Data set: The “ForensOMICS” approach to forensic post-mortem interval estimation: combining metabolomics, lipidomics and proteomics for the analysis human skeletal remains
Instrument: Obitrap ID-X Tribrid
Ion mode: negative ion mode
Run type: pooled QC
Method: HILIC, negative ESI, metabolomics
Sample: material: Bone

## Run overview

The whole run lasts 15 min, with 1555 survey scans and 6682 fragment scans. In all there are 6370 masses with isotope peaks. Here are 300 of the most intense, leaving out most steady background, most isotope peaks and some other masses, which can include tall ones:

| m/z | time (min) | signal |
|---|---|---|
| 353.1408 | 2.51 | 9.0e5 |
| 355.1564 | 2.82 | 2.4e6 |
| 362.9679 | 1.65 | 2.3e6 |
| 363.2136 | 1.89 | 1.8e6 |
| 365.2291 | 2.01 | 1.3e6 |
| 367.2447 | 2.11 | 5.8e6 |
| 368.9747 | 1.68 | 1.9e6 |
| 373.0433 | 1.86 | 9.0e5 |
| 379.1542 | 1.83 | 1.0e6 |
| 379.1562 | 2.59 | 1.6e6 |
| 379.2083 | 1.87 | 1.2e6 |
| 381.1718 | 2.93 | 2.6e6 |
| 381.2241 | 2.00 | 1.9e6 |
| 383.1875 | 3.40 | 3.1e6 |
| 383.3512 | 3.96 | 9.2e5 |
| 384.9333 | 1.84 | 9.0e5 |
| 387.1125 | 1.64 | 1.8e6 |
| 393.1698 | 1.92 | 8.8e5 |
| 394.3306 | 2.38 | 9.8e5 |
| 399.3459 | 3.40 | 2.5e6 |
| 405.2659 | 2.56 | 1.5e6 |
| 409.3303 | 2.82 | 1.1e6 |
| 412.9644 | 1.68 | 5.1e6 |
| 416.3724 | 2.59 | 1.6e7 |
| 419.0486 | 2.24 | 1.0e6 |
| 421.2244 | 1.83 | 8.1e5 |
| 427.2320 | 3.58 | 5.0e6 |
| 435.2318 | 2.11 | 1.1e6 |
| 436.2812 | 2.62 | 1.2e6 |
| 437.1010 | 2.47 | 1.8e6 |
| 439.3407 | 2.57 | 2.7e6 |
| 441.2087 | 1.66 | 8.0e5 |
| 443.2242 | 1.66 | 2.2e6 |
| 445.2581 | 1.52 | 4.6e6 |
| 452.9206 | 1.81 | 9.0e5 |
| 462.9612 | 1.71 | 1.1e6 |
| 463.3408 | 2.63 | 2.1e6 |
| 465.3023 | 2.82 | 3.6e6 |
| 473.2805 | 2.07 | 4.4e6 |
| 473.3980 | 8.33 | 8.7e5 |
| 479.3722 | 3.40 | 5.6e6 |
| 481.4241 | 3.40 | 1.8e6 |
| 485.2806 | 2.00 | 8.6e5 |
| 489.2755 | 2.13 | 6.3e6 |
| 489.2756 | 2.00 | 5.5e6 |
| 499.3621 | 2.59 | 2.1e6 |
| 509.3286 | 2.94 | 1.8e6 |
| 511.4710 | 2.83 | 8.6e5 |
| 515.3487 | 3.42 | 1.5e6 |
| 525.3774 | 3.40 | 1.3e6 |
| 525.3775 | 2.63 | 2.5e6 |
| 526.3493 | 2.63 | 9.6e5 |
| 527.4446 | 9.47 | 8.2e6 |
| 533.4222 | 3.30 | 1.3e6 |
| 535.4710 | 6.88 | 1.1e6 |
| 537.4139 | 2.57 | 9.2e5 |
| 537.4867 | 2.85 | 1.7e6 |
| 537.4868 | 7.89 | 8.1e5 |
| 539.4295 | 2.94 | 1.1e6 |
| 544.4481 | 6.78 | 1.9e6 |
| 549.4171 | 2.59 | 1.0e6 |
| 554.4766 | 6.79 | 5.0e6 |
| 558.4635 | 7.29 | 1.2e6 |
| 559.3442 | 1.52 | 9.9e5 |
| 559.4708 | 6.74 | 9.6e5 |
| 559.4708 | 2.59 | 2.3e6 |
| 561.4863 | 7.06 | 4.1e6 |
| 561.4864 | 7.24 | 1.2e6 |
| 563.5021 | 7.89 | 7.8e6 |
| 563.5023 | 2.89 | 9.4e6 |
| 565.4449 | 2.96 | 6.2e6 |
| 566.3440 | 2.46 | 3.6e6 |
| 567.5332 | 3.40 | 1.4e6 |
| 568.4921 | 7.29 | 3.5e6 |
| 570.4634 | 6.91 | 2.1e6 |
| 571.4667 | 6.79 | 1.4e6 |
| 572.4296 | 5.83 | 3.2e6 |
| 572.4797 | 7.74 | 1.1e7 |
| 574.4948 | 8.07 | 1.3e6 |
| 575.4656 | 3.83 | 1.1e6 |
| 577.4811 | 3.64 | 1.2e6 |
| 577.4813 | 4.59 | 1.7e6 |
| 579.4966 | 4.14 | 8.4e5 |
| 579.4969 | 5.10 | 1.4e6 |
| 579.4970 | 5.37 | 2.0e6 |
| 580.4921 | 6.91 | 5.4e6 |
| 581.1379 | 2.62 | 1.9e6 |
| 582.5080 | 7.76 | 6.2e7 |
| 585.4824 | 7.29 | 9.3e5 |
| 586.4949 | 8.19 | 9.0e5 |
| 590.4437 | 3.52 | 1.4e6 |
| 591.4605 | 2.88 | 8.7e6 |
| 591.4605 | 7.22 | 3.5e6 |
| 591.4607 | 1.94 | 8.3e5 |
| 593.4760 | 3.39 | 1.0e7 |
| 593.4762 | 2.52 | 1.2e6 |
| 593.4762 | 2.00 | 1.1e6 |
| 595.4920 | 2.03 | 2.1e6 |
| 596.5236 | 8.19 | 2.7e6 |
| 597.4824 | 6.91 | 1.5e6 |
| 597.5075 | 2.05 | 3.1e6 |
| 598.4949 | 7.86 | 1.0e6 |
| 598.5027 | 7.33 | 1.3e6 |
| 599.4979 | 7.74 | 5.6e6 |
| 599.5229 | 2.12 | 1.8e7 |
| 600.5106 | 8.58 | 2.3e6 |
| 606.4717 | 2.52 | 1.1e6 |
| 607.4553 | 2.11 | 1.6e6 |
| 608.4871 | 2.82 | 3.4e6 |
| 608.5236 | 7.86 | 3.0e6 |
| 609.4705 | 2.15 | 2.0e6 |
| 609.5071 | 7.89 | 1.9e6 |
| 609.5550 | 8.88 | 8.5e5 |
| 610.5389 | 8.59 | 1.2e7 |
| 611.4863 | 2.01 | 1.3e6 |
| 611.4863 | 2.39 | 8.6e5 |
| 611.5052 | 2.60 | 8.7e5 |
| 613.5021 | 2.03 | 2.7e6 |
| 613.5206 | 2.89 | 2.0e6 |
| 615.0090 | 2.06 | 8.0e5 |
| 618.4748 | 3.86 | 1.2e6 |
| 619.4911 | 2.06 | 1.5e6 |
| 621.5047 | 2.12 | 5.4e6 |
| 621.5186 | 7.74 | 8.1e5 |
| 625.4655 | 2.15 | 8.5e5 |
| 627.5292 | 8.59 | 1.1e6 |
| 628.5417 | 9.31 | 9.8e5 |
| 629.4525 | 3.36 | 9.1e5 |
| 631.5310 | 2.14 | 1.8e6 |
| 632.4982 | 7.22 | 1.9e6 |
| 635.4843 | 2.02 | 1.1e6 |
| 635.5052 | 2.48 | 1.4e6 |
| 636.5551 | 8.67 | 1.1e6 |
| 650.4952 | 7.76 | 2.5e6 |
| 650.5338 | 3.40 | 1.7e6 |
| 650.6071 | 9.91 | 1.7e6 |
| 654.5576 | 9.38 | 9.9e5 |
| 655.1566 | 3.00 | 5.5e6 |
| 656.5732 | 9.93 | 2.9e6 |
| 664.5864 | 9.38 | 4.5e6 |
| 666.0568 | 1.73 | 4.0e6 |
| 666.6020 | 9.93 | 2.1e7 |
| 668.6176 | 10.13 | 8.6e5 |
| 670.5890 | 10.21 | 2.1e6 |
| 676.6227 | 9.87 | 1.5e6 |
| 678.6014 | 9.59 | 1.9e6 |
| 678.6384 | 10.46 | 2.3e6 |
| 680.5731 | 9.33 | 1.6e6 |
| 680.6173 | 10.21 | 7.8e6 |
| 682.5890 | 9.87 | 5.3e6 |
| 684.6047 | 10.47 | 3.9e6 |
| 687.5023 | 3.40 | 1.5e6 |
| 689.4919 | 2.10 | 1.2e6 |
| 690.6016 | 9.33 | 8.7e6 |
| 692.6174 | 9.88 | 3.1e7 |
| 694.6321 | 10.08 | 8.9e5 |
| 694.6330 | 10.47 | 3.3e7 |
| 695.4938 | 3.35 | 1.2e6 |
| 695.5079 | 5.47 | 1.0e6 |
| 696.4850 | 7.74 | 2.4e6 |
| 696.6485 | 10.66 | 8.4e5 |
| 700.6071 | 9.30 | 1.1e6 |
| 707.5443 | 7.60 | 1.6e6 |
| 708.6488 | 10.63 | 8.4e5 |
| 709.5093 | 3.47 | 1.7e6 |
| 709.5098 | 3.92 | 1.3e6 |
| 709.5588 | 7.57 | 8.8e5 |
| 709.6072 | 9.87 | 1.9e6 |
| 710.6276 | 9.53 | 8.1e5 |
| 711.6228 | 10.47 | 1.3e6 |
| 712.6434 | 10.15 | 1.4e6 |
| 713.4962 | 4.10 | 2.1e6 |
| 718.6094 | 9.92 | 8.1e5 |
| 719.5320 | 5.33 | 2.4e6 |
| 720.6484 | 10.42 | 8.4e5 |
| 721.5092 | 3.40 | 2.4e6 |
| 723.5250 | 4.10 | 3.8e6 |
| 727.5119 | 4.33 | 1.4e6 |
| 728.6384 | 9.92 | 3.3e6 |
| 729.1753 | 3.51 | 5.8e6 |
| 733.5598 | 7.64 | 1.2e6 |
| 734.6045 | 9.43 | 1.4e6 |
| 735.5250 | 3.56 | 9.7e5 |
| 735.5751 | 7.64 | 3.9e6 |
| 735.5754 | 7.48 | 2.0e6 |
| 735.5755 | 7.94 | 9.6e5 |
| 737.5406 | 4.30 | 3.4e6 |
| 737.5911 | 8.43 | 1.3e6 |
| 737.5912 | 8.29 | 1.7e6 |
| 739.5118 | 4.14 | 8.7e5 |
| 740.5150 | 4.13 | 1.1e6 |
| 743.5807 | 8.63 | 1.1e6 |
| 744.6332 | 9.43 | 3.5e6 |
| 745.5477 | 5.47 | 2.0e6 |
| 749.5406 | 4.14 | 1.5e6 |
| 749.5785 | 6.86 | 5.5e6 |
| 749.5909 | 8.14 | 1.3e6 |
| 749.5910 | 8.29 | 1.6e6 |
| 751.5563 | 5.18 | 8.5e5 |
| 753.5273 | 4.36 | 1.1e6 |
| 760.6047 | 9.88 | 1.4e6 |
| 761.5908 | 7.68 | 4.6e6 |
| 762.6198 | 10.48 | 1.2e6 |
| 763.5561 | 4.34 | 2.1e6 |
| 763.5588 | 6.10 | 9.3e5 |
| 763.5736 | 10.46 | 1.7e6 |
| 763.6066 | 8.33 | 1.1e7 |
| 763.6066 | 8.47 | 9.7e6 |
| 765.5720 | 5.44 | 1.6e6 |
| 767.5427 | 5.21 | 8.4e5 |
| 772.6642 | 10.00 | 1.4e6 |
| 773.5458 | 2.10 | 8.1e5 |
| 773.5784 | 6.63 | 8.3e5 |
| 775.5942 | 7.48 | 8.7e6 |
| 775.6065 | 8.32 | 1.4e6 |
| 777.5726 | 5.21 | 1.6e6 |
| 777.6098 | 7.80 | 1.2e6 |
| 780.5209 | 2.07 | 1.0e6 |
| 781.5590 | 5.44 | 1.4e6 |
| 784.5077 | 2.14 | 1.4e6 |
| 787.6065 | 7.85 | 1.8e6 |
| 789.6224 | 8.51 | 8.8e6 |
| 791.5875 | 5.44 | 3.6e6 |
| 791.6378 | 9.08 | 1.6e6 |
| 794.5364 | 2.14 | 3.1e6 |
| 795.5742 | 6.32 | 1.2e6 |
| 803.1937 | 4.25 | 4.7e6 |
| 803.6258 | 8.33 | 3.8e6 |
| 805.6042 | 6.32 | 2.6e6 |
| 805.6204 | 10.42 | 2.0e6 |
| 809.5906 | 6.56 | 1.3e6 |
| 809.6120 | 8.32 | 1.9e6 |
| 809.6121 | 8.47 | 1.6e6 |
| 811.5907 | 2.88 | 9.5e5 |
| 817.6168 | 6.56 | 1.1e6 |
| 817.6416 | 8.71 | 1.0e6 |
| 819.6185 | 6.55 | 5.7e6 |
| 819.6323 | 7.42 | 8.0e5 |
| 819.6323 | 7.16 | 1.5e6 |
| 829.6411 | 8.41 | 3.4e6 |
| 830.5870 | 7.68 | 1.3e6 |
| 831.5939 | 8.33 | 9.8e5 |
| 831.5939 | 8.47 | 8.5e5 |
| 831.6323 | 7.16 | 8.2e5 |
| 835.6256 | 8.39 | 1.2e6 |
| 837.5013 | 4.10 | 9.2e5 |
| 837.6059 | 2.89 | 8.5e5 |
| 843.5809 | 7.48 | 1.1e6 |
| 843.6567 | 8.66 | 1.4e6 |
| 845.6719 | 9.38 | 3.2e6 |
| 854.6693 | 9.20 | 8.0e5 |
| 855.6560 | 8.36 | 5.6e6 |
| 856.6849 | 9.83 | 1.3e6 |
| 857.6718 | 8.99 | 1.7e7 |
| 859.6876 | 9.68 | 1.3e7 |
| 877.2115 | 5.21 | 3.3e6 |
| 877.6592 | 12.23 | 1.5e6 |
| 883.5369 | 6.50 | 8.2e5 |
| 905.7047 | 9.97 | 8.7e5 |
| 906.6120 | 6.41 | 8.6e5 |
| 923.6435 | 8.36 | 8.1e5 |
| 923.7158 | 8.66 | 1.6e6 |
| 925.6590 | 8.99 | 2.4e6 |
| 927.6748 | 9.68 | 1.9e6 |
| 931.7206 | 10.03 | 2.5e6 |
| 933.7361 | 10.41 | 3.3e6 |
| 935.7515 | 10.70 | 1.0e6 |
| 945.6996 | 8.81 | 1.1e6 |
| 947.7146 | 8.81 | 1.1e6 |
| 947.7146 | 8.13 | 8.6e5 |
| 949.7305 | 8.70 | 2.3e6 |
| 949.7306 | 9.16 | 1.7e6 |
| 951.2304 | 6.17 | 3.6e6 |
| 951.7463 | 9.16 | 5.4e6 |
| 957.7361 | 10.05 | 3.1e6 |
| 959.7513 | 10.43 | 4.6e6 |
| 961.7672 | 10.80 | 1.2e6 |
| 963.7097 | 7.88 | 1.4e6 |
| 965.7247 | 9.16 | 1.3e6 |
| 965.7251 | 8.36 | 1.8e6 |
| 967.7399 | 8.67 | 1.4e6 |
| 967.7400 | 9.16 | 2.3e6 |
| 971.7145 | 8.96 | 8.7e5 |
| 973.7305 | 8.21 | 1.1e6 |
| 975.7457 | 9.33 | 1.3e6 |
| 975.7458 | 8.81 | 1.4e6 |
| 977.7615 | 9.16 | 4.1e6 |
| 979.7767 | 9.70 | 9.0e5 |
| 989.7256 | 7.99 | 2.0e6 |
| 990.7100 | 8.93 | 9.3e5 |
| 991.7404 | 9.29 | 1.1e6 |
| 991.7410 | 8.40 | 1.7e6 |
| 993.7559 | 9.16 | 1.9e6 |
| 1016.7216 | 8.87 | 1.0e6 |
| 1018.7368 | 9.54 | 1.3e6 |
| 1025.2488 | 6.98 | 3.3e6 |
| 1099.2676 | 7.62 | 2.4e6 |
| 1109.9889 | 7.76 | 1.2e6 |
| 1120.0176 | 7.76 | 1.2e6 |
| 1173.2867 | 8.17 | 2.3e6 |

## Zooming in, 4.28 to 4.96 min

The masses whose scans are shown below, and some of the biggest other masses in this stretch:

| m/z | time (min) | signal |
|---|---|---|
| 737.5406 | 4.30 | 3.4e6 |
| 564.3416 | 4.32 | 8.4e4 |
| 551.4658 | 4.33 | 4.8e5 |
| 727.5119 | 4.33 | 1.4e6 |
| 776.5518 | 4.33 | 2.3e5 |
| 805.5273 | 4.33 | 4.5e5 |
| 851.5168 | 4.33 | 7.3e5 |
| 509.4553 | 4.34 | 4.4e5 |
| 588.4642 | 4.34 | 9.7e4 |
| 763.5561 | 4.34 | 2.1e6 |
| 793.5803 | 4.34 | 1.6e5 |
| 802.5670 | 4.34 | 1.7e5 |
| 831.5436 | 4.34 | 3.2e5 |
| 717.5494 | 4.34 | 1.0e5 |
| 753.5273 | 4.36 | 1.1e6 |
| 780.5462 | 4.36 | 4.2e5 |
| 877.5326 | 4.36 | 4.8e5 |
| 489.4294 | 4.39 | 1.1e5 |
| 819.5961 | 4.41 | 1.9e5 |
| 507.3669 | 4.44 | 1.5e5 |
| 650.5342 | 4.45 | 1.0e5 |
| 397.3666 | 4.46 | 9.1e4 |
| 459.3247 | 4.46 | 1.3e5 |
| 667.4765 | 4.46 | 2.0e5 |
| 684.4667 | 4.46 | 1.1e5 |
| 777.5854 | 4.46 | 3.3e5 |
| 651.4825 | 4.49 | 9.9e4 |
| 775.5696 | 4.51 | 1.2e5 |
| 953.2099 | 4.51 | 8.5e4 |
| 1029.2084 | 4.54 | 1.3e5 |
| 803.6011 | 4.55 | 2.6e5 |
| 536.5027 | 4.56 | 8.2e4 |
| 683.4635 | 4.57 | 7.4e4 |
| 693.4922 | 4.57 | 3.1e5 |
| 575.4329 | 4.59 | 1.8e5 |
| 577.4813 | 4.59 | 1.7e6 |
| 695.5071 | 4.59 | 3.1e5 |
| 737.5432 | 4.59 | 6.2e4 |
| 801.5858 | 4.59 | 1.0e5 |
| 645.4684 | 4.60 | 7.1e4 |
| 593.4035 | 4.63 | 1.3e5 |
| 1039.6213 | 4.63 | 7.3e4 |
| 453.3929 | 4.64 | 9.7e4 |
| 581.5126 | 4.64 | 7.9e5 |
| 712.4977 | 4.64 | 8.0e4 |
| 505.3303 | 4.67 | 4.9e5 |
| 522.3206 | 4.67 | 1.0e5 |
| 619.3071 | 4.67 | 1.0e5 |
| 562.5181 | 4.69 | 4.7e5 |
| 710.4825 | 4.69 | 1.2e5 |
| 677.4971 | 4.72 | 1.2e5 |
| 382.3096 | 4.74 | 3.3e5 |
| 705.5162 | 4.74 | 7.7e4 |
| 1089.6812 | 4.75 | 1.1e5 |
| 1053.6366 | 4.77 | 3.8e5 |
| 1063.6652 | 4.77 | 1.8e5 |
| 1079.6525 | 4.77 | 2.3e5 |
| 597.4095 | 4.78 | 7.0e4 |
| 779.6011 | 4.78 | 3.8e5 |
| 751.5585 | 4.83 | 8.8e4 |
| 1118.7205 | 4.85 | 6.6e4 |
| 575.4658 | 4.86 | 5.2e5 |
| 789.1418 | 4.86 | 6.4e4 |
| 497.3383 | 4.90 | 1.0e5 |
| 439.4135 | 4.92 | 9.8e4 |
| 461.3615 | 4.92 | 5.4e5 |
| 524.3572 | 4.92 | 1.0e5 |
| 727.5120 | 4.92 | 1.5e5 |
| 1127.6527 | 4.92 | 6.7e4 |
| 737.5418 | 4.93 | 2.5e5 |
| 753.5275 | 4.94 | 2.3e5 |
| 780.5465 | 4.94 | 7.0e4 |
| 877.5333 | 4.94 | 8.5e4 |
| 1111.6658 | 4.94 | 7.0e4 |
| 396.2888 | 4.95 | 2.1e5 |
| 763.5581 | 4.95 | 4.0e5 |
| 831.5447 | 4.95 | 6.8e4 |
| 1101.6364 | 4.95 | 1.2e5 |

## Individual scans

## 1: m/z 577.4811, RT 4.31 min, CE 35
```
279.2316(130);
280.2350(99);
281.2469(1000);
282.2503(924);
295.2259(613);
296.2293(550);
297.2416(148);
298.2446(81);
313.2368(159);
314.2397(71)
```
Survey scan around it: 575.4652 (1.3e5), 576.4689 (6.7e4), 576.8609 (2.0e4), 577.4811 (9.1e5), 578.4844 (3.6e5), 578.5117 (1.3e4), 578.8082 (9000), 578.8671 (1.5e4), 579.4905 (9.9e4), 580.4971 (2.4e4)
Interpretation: Composition C36H65O5-; not identified further. (p = 0.99).
Peak formulas, by exact mass:
m/z 313.2368 C18H33O4-
m/z 297.2416 C18H33O3-
m/z 295.2259 C18H31O3-
m/z 281.2469 C18H33O2-
m/z 279.2316 C18H31O2-

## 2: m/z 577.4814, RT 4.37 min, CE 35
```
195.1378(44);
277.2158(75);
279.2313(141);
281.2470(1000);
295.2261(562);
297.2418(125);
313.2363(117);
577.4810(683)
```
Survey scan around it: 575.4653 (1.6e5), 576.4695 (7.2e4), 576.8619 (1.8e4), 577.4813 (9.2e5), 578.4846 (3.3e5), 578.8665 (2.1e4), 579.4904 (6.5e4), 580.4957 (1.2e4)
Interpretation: Composition C36H65O5-; not identified further. (p = 1.00).
Peak formulas, by exact mass:
m/z 577.4810 C36H65O5- (precursor)
m/z 313.2363 C18H33O4-
m/z 297.2418 C18H33O3-
m/z 295.2261 C18H31O3-
m/z 281.2470 C18H33O2-
m/z 279.2313 C18H31O2-
m/z 277.2158 C18H29O2-
m/z 195.1378 C12H19O2-

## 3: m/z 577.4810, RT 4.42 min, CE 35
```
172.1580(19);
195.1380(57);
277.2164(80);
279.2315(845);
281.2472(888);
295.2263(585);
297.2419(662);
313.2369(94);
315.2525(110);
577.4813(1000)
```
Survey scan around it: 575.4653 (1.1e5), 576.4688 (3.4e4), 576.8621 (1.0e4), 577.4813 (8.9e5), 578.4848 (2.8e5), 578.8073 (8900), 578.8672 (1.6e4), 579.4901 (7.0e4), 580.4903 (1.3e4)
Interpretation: Composition C36H65O5-; not identified further. (p = 1.00). Class: Fatty Acyls.
Peak formulas, by exact mass:
m/z 577.4813 C36H65O5- (precursor)
m/z 315.2525 C18H35O4-
m/z 313.2369 C18H33O4-
m/z 297.2419 C18H33O3-
m/z 295.2263 C18H31O3-
m/z 281.2472 C18H33O2-
m/z 279.2315 C18H31O2-
m/z 277.2164 C18H29O2-
m/z 195.1380 C12H19O2-

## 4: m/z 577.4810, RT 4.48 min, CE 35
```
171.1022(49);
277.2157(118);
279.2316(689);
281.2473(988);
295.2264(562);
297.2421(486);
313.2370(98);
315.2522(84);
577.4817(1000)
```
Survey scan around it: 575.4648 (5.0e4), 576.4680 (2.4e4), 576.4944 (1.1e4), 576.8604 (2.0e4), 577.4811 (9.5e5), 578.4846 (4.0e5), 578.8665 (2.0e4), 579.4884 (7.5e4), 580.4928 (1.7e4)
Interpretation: Composition C36H65O5-; not identified further. (p = 1.00). Class: Fatty Acyls.
Peak formulas, by exact mass:
m/z 577.4817 C36H65O5- (precursor)
m/z 315.2522 C18H35O4-
m/z 313.2370 C18H33O4-
m/z 297.2421 C18H33O3-
m/z 295.2264 C18H31O3-
m/z 281.2473 C18H33O2-
m/z 279.2316 C18H31O2-
m/z 277.2157 C18H29O2-
m/z 171.1022 C9H15O3-

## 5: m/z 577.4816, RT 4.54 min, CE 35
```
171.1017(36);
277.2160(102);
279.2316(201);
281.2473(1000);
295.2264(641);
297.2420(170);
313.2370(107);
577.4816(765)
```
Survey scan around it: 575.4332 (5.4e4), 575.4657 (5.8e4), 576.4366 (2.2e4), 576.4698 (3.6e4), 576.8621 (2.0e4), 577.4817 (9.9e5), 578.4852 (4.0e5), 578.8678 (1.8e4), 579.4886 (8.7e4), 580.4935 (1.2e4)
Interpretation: Composition C36H65O5-; not identified further. (p = 1.00). Class: Fatty Acyls.
Peak formulas, by exact mass:
m/z 577.4816 C36H65O5- (precursor)
m/z 313.2370 C18H33O4-
m/z 297.2420 C18H33O3-
m/z 295.2264 C18H31O3-
m/z 281.2473 C18H33O2-
m/z 279.2316 C18H31O2-
m/z 277.2160 C18H29O2-

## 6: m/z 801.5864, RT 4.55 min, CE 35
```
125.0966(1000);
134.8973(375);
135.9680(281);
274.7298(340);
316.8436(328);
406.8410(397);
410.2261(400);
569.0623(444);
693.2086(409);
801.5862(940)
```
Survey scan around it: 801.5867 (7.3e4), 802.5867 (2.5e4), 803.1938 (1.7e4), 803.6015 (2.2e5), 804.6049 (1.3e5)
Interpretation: Best ion formula, uncertain: C48H81O9-. This ion alone may not settle the call. Much of the strong signal is not assigned to this ion.

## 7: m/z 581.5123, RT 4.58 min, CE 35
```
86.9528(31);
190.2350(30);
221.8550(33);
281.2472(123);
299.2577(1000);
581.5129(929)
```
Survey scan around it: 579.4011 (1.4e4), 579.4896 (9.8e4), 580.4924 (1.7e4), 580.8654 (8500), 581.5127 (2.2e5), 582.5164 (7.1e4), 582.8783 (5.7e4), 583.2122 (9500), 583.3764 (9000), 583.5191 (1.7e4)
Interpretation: Ion C36H69O5-, likely [M-H]- of C36H70O5; structure open. (p = 0.90).
Candidates for C36H70O5 [M-H]-, with the chance of each:
0.26 12-(12-hydroxyoctadecanoyloxy)octadecanoic acid, CCCCCCC(O)CCCCCCCCCCC(=O)OC(CCCCCC)CCCCCCCCCCC(=O)O
0.25 12-(7-hydroxyoctadecanoyloxy)octadecanoic acid, CCCCCCCCCCCC(O)CCCCCC(=O)OC(CCCCCC)CCCCCCCCCCC(=O)O
0.08 2-(12-hydroxyoctadecanoyloxy)octadecanoic acid, CCCCCCCCCCCCCCCCC(OC(=O)CCCCCCCCCCC(O)CCCCCC)C(=O)O
0.08 4-(12-hydroxyoctadecanoyloxy)octadecanoic acid, CCCCCCCCCCCCCCC(CCC(=O)O)OC(=O)CCCCCCCCCCC(O)CCCCCC
0.05 2-(18-hydroxyoctadecanoyloxy)octadecanoic acid, CCCCCCCCCCCCCCCCC(OC(=O)CCCCCCCCCCCCCCCCCO)C(=O)O
0.28 not listed
Peak formulas, by exact mass:
m/z 581.5129 C36H69O5- (precursor)
m/z 299.2577 C18H35O3-
m/z 281.2472 C18H33O2-

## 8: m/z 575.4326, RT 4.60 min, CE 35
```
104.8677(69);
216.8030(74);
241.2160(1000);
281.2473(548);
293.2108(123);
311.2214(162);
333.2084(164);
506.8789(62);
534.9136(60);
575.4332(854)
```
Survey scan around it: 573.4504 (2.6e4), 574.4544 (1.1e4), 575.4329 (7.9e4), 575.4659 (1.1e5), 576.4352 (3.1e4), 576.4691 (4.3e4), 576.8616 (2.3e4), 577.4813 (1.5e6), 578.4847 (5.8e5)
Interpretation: Best ion formula, uncertain: C35H59O6-. This scan alone may not settle the call. (p = 0.88) The spectrum may be mixed.
Peak formulas, by exact mass:
m/z 575.4332 C35H59O6- (precursor)
m/z 333.2084 C20H29O4-
m/z 311.2214 C18H31O4-
m/z 293.2108 C18H29O3-
m/z 281.2473 C18H33O2-
m/z 241.2160 C15H29O2-

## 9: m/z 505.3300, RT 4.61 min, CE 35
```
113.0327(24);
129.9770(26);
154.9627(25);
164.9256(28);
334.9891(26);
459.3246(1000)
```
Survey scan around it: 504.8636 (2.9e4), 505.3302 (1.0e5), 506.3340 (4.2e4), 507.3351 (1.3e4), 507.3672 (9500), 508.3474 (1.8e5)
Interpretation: Composition C33H45O4-; not identified further. This scan alone may not settle the call. (p = 0.94).
Peak formulas, by exact mass:
m/z 459.3246 C32H43O2- (loss of CH2O2)

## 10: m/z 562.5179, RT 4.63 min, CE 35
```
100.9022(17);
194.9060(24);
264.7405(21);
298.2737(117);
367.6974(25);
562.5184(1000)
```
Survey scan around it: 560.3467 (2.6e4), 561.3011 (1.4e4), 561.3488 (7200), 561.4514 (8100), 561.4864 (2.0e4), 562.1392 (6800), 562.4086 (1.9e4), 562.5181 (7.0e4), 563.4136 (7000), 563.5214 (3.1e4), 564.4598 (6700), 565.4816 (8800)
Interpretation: Best ion formula, uncertain: C36H68NO3-. This scan alone may not settle the call. (p = 0.76).
Peak formulas, by exact mass:
m/z 562.5184 C36H68NO3- (precursor)
m/z 298.2737 C18H36NO2-

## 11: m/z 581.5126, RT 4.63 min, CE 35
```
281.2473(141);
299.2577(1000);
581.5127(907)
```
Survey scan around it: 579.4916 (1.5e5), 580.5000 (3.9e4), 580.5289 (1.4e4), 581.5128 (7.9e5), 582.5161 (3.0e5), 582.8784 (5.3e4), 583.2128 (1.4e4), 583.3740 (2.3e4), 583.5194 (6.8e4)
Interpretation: Best ion formula, uncertain: C36H69O5-. (p = 0.65). Class: Fatty Acyls.
Peak formulas, by exact mass:
m/z 581.5127 C36H69O5- (precursor)
m/z 299.2577 C18H35O3-
m/z 281.2473 C18H33O2-

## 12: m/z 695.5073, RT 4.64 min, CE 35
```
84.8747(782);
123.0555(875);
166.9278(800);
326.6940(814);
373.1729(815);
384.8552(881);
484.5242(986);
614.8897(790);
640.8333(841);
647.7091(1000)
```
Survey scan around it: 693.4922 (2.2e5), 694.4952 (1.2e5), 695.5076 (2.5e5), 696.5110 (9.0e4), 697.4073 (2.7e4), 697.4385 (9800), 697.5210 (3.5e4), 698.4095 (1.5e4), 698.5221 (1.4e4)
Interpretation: Likely inorganic or metal-containing ion. (p = 0.65)

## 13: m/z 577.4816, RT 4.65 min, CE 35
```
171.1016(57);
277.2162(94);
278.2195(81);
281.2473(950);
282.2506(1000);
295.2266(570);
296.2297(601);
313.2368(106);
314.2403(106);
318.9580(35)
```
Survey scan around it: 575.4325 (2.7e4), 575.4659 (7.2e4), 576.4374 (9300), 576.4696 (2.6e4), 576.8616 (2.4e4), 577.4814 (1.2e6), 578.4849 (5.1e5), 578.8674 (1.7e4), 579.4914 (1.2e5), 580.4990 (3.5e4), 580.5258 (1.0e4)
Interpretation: Composition C36H65O5-; not identified further. Much of the strong signal is not assigned to this ion.

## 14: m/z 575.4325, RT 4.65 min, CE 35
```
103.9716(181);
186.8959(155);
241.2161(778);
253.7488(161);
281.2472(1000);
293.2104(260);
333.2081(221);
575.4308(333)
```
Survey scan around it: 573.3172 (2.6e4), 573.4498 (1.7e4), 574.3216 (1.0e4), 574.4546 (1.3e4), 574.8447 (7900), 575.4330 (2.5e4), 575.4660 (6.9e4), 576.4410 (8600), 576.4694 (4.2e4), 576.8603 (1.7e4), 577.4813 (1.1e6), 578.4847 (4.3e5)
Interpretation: Best ion formula, uncertain: C35H59O6-. This scan alone may not settle the call. (p = 0.88) The spectrum may be mixed.
Peak formulas, by exact mass:
m/z 575.4308 C35H59O6- (precursor)
m/z 333.2081 C20H29O4-
m/z 293.2104 C18H29O3-
m/z 281.2472 C18H33O2-
m/z 241.2161 C15H29O2-

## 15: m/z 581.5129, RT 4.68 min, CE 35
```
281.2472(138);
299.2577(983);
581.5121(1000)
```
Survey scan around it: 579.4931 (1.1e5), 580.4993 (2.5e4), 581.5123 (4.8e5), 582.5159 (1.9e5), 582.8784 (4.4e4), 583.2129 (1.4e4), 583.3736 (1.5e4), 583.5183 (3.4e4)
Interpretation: Best ion formula, uncertain: C36H69O5-. (p = 0.65).
Peak formulas, by exact mass:
m/z 581.5121 C36H69O5- (precursor)
m/z 299.2577 C18H35O3-
m/z 281.2472 C18H33O2-

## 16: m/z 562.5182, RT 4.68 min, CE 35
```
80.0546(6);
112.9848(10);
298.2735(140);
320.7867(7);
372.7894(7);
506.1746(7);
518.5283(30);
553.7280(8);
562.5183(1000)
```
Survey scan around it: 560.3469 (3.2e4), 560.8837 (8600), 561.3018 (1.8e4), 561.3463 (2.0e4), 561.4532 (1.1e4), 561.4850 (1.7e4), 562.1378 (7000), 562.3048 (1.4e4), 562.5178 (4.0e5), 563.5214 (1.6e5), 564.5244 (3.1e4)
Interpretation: Ion C36H68NO3-, likely [M-H]- of C36H69NO3; structure open. (p = 0.82).
Candidates for C36H69NO3 [M-H]-, with the chance of each:
0.08 CCCCCCCCC=CCCCCCCCC(=O)NC(CCCCCCCCCCCCCCCC)C(=O)O (in silico)
0.03 CCCCCCCCC=CCCCCCCCC(=O)NCCCCCCCCCCCCCCCCCC(=O)O (in silico)
0.89 not listed
Peak formulas, by exact mass:
m/z 562.5183 C36H68NO3- (precursor)
m/z 518.5283 C35H68NO- (loss of CO2)
m/z 298.2735 C18H36NO2-

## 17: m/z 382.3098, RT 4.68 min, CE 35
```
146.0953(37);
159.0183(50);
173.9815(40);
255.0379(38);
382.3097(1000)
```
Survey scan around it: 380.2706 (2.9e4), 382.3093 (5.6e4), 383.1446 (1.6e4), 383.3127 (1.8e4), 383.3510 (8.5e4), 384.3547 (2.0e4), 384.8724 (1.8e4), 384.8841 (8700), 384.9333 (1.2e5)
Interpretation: Best ion formula, uncertain: C26H40NO-. This scan alone may not settle the call.

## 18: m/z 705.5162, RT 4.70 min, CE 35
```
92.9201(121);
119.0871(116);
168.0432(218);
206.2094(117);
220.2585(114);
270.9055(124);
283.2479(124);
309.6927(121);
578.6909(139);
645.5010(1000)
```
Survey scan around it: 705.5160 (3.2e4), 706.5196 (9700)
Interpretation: Fragments are those of a sphingomyelin. Mass fits SM 31:1;O2, C36H73N2O6P, as [M+HCOO]-. Sum composition; the individual chains are not resolved.
Peak formulas, by exact mass:
m/z 119.0871 C9H11-

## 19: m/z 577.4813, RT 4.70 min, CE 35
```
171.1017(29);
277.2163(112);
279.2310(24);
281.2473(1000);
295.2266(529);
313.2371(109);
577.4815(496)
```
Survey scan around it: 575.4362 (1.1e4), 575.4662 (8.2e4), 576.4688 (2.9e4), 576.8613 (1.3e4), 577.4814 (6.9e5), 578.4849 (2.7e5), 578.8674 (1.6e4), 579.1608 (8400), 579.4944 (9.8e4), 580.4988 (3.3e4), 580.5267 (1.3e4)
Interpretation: Composition C36H65O5-; not identified further. (p = 1.00).
Peak formulas, by exact mass:
m/z 577.4815 C36H65O5- (precursor)
m/z 313.2371 C18H33O4-
m/z 295.2266 C18H31O3-
m/z 281.2473 C18H33O2-
m/z 277.2163 C18H29O2-

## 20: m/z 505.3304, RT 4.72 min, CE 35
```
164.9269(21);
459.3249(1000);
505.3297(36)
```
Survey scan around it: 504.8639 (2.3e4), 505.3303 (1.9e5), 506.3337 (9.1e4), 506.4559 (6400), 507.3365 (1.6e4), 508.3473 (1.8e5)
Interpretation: Best ion formula, uncertain: C33H45O4-. (p = 0.51).
Peak formulas, by exact mass:
m/z 505.3297 C33H45O4- (precursor)
m/z 459.3249 C32H43O2- (loss of CH2O2)

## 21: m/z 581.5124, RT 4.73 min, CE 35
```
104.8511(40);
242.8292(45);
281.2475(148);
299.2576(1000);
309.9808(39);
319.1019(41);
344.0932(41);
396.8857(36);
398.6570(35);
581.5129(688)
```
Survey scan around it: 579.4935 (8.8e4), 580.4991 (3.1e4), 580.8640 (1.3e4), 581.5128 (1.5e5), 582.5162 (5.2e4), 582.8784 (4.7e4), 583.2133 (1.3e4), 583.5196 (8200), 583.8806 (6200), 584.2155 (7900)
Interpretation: Ion C36H69O5-, likely [M-H]- of C36H70O5; structure open. This scan alone may not settle the call. (p = 0.86).
Peak formulas, by exact mass:
m/z 581.5129 C36H69O5- (precursor)
m/z 299.2576 C18H35O3-
m/z 281.2475 C18H33O2-

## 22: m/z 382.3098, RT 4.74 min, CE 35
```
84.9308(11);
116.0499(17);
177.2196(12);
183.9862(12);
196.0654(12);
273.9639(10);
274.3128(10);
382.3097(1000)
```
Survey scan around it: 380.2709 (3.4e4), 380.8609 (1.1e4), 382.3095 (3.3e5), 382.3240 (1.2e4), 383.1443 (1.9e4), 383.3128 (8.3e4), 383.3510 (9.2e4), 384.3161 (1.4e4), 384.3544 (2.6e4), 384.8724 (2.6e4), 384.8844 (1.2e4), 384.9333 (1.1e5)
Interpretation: Best ion formula, uncertain: C26H40NO-. This scan alone may not settle the call.

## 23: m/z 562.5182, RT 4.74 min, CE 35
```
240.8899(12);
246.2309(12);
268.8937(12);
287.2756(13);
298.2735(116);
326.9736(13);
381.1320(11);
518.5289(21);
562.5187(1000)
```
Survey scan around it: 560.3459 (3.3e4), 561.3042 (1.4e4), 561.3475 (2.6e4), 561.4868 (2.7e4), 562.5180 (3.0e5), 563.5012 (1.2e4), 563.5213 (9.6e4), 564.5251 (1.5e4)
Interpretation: Ion C36H68NO3-, likely [M-H]- of C36H69NO3; structure open. This scan alone may not settle the call. (p = 0.77).
Peak formulas, by exact mass:
m/z 562.5187 C36H68NO3- (precursor)
m/z 518.5289 C35H68NO- (loss of CO2)
m/z 298.2735 C18H36NO2-
m/z 287.2756 C21H35-

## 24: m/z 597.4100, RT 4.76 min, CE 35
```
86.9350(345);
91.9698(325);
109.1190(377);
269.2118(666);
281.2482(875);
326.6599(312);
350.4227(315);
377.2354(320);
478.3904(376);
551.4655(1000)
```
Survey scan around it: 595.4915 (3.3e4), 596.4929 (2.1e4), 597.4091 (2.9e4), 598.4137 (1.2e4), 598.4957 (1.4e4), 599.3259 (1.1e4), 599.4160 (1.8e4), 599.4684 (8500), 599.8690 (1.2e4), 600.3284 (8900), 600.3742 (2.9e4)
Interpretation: Best ion formula, uncertain: C35H58NaO6-. This ion alone may not settle the call. Much of the strong signal is not assigned to this ion.

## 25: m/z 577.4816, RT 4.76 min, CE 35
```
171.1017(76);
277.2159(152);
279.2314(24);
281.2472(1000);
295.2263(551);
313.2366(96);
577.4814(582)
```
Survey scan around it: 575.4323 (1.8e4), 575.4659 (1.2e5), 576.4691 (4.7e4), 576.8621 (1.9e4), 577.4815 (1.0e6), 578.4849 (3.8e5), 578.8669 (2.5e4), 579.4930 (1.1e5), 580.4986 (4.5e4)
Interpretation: Composition C36H65O5-; not identified further. (p = 1.00). Class: Fatty Acyls.
Peak formulas, by exact mass:
m/z 577.4814 C36H65O5- (precursor)
m/z 313.2366 C18H33O4-
m/z 295.2263 C18H31O3-
m/z 281.2472 C18H33O2-
m/z 277.2159 C18H29O2-
m/z 171.1017 C9H15O3-

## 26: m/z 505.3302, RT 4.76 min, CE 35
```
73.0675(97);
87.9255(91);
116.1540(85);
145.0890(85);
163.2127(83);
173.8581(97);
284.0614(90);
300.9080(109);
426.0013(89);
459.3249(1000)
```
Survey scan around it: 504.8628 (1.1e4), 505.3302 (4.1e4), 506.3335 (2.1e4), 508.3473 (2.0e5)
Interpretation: Composition C33H45O4-; not identified further. This scan alone may not settle the call. (p = 0.94).
Peak formulas, by exact mass:
m/z 459.3249 C32H43O2- (loss of CH2O2)

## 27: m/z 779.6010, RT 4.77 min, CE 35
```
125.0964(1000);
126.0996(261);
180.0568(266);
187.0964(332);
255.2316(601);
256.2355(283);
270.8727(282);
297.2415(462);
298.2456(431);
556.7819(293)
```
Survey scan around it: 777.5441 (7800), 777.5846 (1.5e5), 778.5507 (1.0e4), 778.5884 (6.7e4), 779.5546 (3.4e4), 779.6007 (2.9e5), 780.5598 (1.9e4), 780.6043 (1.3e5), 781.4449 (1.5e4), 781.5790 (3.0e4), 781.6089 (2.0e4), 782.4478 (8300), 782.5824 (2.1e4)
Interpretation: Composition C46H83O9-; not identified further. This scan alone may not settle the call. Much of the strong signal is not assigned to this ion.

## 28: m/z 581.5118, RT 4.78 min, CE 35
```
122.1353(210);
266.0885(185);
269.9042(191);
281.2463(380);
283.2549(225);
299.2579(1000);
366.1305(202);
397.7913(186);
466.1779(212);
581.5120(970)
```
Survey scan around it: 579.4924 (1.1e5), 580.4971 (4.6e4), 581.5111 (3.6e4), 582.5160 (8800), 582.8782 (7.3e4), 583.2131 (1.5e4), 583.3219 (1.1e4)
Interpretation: Ion C36H69O5-, likely [M-H]- of C36H70O5; structure open.

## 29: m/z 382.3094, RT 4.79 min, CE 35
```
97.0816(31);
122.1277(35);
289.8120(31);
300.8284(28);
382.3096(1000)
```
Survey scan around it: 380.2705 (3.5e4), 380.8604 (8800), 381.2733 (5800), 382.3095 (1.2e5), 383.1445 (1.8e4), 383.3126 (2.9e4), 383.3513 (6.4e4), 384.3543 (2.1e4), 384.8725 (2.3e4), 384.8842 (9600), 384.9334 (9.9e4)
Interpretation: Best ion formula, uncertain: C26H40NO-. This scan alone may not settle the call.

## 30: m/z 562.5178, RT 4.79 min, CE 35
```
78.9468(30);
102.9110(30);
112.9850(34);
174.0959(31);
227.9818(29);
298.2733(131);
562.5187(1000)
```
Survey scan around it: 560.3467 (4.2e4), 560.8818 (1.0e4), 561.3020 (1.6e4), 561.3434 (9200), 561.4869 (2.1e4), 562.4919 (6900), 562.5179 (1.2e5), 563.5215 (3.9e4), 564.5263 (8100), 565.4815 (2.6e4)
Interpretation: Best ion formula, uncertain: C36H68NO3-. This scan alone may not settle the call.

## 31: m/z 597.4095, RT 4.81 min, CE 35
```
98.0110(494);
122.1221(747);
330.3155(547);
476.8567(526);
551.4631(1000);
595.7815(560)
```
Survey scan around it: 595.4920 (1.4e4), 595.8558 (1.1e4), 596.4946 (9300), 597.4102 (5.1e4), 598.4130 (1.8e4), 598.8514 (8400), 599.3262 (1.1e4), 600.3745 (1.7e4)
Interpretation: Best ion formula, uncertain: C35H58NaO6-. This ion alone may not settle the call. Much of the strong signal is not assigned to this ion.

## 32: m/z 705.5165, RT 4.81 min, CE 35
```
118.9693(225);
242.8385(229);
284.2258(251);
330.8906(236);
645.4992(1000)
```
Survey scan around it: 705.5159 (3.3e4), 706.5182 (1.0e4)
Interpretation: Best ion formula, uncertain: C37H74N2O8P-. This scan alone may not settle the call. (p = 0.71).
Peak formulas, by exact mass:
m/z 645.4992 C35H70N2O6P- (loss of C2H4O2)

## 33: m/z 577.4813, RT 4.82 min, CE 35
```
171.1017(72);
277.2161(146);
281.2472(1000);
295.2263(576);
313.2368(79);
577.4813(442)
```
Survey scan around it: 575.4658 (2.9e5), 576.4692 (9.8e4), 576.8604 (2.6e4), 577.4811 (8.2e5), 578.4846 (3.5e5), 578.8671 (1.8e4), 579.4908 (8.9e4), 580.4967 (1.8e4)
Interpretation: Composition C36H65O5-; not identified further. (p = 1.00).
Peak formulas, by exact mass:
m/z 577.4813 C36H65O5- (precursor)
m/z 313.2368 C18H33O4-
m/z 295.2263 C18H31O3-
m/z 281.2472 C18H33O2-
m/z 277.2161 C18H29O2-
m/z 171.1017 C9H15O3-

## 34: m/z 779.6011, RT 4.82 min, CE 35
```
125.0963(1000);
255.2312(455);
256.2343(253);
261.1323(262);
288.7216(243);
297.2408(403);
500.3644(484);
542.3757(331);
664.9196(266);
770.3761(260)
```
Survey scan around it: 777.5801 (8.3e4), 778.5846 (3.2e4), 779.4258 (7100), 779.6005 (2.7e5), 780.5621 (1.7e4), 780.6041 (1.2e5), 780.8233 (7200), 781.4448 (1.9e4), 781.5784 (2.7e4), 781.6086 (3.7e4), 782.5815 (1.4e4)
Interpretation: Composition C46H83O9-; not identified further. This scan alone may not settle the call.

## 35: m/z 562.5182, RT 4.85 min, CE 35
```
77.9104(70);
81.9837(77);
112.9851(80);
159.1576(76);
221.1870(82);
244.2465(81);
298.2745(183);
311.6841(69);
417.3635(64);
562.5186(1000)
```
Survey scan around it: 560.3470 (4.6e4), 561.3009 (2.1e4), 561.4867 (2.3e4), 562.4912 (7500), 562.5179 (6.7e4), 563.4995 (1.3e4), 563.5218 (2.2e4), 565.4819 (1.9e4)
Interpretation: Best ion formula, uncertain: C36H68NO3-. This scan alone may not settle the call.

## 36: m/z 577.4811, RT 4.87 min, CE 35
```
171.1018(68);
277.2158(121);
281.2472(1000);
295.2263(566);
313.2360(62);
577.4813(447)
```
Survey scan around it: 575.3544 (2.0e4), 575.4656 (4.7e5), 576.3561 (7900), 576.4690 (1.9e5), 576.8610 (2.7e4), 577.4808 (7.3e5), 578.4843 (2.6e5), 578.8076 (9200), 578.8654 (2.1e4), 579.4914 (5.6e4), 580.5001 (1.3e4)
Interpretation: Composition C36H65O5-; not identified further. (p = 1.00). Class: Fatty Acyls.
Peak formulas, by exact mass:
m/z 577.4813 C36H65O5- (precursor)
m/z 313.2360 C18H33O4-
m/z 295.2263 C18H31O3-
m/z 281.2472 C18H33O2-
m/z 277.2158 C18H29O2-
m/z 171.1018 C9H15O3-

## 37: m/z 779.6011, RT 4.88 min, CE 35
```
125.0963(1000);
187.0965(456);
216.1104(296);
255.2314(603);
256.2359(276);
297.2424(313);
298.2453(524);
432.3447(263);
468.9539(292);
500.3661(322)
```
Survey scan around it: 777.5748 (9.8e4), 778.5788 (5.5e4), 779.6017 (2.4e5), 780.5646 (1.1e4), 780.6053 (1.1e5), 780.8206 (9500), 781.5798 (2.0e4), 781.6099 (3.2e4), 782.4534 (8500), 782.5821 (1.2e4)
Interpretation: Ion C46H83O9-, likely [M-H]- of C46H84O9; structure open. This scan alone may not settle the call. (p = 0.91).
Peak formulas, by exact mass:
m/z 297.2424 C18H33O3-
m/z 255.2314 C16H31O2-
m/z 187.0965 C9H15O4-
m/z 125.0963 C8H13O-

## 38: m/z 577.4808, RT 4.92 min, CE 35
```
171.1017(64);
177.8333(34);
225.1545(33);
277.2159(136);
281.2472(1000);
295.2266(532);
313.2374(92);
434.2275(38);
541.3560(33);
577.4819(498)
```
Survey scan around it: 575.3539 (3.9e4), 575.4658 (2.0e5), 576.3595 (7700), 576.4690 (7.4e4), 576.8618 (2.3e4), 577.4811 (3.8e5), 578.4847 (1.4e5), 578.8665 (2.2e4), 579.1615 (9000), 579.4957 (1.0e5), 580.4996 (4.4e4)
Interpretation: Composition C36H65O5-; not identified further. (p = 1.00).
Peak formulas, by exact mass:
m/z 577.4819 C36H65O5- (precursor)
m/z 313.2374 C18H33O4-
m/z 295.2266 C18H31O3-
m/z 281.2472 C18H33O2-
m/z 277.2159 C18H29O2-
m/z 171.1017 C9H15O3-

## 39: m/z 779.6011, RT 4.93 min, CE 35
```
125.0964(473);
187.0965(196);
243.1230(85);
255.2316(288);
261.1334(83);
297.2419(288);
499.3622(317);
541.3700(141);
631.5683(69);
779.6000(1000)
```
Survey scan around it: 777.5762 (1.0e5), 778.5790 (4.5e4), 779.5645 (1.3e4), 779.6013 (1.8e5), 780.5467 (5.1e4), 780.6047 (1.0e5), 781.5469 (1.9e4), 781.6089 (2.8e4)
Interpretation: Ion C46H83O9-, likely [M-H]- of C46H84O9; structure open. (p = 0.97).
Peak formulas, by exact mass:
m/z 779.6000 C46H83O9- (precursor)
m/z 631.5683 C41H75O4- (loss of C5H8O5)
m/z 541.3700 C30H53O8-
m/z 499.3622 C28H51O7-
m/z 297.2419 C18H33O3-
m/z 261.1334 C12H21O6-
m/z 255.2316 C16H31O2-
m/z 243.1230 C12H19O5-
m/z 187.0965 C9H15O4-
m/z 125.0964 C8H13O-

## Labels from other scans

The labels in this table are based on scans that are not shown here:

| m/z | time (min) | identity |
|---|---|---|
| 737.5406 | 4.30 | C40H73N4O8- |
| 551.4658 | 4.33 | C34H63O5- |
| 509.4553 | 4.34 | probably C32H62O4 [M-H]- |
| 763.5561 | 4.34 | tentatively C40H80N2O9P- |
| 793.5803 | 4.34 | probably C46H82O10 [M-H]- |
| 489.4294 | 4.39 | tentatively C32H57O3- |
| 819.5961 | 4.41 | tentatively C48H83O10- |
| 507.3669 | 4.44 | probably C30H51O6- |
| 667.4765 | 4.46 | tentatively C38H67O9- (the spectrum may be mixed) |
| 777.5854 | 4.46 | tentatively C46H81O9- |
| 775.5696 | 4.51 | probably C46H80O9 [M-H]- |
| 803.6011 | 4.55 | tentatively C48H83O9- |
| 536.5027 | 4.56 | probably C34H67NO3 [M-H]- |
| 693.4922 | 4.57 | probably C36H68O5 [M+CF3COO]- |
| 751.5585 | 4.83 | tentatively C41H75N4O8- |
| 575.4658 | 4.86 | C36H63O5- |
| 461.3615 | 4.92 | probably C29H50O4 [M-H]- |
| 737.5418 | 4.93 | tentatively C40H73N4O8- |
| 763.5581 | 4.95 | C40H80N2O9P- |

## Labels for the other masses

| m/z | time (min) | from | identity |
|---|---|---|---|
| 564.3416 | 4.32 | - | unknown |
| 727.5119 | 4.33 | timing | probably [M+Cl]- of the molecule that gives 737.5406 (C39H72N4O6) |
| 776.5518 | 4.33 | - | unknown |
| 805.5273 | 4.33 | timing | probably [M+HCOO+HCOONa]- of the molecule that gives 737.5406 (C39H72N4O6) |
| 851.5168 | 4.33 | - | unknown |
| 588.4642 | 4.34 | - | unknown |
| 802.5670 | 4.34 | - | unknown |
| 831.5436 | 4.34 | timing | probably [M+HCOO+HCOONa]- of the molecule that gives 763.5561 (tentatively C39H79N2O7P) |
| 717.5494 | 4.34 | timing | probably [M-H]- of the molecule that gives 763.5561 (tentatively C39H79N2O7P) |
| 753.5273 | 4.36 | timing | probably [M+Cl]- of the molecule that gives 763.5561 (tentatively C39H79N2O7P) |
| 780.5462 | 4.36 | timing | probably [M+NO3]- of the molecule that gives 763.5561 (tentatively C39H79N2O7P) |
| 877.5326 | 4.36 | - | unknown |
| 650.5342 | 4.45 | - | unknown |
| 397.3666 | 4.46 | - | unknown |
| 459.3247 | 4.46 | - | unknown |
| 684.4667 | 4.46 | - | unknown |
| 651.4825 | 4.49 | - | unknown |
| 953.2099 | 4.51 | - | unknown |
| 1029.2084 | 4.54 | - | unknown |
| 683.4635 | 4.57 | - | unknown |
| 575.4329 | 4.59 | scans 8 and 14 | tentatively C35H59O6- (the spectrum may be mixed) |
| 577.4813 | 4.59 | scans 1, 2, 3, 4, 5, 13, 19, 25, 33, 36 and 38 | C36H65O5- |
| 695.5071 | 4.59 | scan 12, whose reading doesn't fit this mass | unknown |
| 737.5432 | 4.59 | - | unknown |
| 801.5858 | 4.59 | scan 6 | tentatively C48H81O9- (the spectrum may be mixed) |
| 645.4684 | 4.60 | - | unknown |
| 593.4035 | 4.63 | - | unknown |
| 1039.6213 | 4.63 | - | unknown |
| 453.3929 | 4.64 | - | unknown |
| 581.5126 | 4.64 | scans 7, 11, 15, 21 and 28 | probably C36H70O5 [M-H]- |
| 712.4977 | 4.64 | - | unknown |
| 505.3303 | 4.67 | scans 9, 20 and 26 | probably C33H45O4- |
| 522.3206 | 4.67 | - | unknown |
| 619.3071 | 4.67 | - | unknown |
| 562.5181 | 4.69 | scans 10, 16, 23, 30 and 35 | probably C36H69NO3 [M-H]- |
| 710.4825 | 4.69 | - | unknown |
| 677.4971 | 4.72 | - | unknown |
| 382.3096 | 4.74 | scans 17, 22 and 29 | tentatively C26H40NO- |
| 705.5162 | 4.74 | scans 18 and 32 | SM 31:1;O2, C36H73N2O6P [M+HCOO]- |
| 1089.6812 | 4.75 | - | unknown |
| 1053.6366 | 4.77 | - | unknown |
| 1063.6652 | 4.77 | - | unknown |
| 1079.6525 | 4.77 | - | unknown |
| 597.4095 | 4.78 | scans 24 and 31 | tentatively C35H58NaO6- (the spectrum may be mixed) |
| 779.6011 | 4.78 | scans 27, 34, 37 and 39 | probably C46H84O9 [M-H]- |
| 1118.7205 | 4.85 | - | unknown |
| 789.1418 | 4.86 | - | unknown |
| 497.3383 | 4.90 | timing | probably [M+Cl]- of the molecule that gives 461.3615 (C29H50O4) |
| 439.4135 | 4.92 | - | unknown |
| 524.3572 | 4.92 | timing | probably [M+NO3]- of the molecule that gives 461.3615 (C29H50O4) |
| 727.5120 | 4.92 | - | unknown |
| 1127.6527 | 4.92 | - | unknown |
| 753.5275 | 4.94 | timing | probably [M+Cl]- of the molecule that gives 763.5581 (C39H79N2O7P) |
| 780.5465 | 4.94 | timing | probably [M+NO3]- of the molecule that gives 763.5581 (C39H79N2O7P) |
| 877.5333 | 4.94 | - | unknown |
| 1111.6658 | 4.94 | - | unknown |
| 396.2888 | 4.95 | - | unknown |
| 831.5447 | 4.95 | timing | probably [M+HCOO+HCOONa]- of the molecule that gives 763.5581 (C39H79N2O7P) |
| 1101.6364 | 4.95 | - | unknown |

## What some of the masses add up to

- At 4.30 min, 3 masses probably come from one molecule, C39H72N4O6: 737.5406 [M+HCOO]-, 727.5119 [M+Cl]- and 805.5273 [M+HCOO+HCOONa]-.
- At 4.34 min, 5 masses probably come from one molecule, C39H79N2O7P: 763.5561 [M+HCOO]-, 717.5494 [M-H]-, 753.5273 [M+Cl]-, 780.5462 [M+NO3]- and 831.5436 [M+HCOO+HCOONa]-.
- At 4.92 min, 3 masses probably come from one molecule, C29H50O4: 461.3615 [M-H]-, 497.3383 [M+Cl]- and 524.3572 [M+NO3]-.
- At 4.95 min, 4 masses probably come from one molecule, C39H79N2O7P: 763.5581 [M+HCOO]-, 753.5275 [M+Cl]-, 780.5465 [M+NO3]- and 831.5447 [M+HCOO+HCOONa]-.